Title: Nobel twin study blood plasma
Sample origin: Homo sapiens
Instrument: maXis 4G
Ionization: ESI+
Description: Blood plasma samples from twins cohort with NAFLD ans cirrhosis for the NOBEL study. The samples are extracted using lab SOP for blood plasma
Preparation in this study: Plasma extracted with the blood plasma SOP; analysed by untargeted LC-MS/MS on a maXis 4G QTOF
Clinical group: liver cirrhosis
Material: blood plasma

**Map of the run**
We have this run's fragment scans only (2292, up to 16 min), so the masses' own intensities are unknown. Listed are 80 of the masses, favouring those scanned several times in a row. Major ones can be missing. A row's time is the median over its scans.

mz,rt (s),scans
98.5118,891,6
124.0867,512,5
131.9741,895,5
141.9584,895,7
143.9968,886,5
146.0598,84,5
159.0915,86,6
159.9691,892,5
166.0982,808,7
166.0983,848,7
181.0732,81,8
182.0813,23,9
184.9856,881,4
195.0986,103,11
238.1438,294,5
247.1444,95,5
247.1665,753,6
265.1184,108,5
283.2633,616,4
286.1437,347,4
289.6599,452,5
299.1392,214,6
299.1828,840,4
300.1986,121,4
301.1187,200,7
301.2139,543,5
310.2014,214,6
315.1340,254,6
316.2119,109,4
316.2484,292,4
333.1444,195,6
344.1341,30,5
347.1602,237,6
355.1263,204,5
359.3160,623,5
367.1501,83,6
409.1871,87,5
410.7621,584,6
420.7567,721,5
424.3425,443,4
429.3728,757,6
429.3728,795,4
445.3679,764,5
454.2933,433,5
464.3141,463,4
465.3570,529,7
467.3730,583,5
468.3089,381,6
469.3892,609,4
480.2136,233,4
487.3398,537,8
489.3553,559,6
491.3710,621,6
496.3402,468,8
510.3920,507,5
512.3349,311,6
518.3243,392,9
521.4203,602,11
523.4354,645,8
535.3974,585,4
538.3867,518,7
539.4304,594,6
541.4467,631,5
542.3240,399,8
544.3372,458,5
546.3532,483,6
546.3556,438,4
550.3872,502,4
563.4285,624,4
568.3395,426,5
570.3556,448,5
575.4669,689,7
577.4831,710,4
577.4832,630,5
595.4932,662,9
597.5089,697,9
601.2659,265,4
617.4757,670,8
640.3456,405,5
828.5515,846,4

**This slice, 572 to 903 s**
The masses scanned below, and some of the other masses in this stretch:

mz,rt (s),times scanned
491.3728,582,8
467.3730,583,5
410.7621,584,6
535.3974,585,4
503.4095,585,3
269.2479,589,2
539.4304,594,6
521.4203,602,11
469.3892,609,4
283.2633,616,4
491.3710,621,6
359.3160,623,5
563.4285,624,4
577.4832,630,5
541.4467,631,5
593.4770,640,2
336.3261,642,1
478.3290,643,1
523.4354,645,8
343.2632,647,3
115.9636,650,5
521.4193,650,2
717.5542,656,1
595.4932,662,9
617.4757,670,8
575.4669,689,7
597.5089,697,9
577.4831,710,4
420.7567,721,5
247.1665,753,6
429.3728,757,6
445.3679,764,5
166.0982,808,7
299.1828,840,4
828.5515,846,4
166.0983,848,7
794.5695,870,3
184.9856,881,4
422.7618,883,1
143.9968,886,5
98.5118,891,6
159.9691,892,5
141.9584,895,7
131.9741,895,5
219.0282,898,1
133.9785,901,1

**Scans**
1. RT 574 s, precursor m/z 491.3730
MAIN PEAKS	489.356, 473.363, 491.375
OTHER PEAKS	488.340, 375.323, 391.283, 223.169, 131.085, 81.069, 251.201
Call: C30H51O5+; most likely C30H50O5 as [M+H]+. No structure assigned.

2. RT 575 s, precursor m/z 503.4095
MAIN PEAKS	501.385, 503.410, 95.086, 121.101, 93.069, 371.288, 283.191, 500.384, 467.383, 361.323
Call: Tentative composition C32H55O4+.

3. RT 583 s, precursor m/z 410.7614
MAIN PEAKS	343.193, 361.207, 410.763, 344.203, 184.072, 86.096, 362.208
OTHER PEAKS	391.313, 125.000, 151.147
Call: Fragments with one fitting formula: 86.096 C5H12N+.

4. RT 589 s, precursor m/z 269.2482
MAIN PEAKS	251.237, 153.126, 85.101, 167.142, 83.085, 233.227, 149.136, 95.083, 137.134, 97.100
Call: Precursor loses H2O to 251.237, 2 H2O to 233.227. Fragments with one fitting formula: 85.101 C6H13+.

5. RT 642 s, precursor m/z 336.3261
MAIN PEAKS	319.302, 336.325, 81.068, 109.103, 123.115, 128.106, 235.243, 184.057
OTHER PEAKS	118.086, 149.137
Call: Tentative composition C22H42NO+. Some main peaks are unassigned, so the spectrum may be mixed.

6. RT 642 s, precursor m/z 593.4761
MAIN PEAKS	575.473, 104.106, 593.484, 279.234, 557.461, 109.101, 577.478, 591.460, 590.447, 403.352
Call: Ion formula C36H65O6+; adduct and structure open. This scan alone may not settle the call.

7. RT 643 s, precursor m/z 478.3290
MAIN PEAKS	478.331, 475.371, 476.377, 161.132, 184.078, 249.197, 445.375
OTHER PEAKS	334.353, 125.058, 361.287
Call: Tentative composition C24H49NO6P+. The call may need more than this one scan. Some main peaks are unassigned, so the spectrum may be mixed.

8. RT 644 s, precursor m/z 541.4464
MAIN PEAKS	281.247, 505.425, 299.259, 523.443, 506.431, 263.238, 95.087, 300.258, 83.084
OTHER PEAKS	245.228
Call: C32H61O6+; most likely C32H60O6 as [M+H]+. No structure assigned. Estimated probability 0.74.
Peaks:
263.238 C18H31O+
281.247 C18H33O2+
299.259 C18H35O3+
505.425 C32H57O4+ loss of 2 H2O
506.431 C32H58O4+•

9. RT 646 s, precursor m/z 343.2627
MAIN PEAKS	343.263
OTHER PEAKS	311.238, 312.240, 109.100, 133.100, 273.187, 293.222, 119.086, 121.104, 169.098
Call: Tentative composition C23H35O2+.

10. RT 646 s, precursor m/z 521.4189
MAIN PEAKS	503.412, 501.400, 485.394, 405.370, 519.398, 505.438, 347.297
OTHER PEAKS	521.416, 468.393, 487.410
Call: Ion formula C32H57O5+; adduct and structure open. This scan alone may not settle the call.

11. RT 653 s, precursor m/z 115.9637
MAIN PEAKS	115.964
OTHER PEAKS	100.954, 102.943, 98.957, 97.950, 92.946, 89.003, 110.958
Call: Likely inorganic or metal-containing ion. Estimated probability 0.80.

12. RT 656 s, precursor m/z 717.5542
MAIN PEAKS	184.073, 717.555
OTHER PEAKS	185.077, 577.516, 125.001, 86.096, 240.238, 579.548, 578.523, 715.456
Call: Tentative composition C39H78N2O7P+.
Peaks:
184.073 C5H15NO4P+
717.555 C39H78N2O7P+ precursor

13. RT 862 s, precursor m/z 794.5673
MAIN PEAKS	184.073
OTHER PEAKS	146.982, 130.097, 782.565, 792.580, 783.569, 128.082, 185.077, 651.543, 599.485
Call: Tentative composition C45H81NO8P+.
Peaks:
184.073 C5H15NO4P+

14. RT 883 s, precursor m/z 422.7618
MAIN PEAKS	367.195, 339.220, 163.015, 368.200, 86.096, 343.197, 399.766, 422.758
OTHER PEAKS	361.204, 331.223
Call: Fragments with one fitting formula: 86.096 C5H12N+.

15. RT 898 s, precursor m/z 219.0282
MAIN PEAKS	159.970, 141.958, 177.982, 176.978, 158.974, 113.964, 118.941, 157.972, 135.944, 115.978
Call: Likely inorganic or metal-containing ion. Estimated probability 0.65.

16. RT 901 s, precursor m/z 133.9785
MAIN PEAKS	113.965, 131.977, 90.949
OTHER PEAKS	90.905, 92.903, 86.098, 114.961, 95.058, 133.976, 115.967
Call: Likely inorganic or metal-containing ion. Estimated probability 0.65.

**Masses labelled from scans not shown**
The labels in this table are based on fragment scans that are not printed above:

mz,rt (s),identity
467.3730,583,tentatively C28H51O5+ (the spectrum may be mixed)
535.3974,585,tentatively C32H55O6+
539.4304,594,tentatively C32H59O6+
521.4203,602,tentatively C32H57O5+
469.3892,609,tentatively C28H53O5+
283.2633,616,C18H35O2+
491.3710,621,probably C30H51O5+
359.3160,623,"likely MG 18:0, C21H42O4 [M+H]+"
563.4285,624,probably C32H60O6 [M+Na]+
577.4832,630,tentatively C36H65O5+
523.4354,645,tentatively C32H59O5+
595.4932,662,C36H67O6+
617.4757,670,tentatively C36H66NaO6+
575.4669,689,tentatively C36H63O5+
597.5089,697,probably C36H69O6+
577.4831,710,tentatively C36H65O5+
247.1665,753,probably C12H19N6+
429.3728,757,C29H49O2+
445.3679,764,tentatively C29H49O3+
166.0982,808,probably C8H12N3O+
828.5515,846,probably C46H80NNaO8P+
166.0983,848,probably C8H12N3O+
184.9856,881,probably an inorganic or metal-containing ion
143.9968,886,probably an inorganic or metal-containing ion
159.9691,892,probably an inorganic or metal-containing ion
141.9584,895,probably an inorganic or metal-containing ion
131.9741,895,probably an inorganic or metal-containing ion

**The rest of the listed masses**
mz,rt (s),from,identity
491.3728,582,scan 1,probably C30H50O5 [M+H]+
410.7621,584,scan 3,not assigned
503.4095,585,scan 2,tentatively C32H55O4+
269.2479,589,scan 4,not assigned
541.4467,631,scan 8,probably C32H60O6 [M+H]+
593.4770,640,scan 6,probably C36H65O6+
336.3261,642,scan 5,tentatively C22H42NO+ (the spectrum may be mixed)
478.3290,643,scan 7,tentatively C24H49NO6P+ (the spectrum may be mixed)
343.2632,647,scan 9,tentatively C23H35O2+
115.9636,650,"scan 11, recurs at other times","probably an inorganic or metal-containing ion (perhaps background, or a peak's tail)"
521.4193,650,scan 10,probably C32H57O5+
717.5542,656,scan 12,tentatively C39H78N2O7P+
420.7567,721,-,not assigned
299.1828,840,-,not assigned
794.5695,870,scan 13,tentatively C45H81NO8P+
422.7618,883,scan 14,not assigned
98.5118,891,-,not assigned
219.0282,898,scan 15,probably an inorganic or metal-containing ion
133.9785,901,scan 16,probably an inorganic or metal-containing ion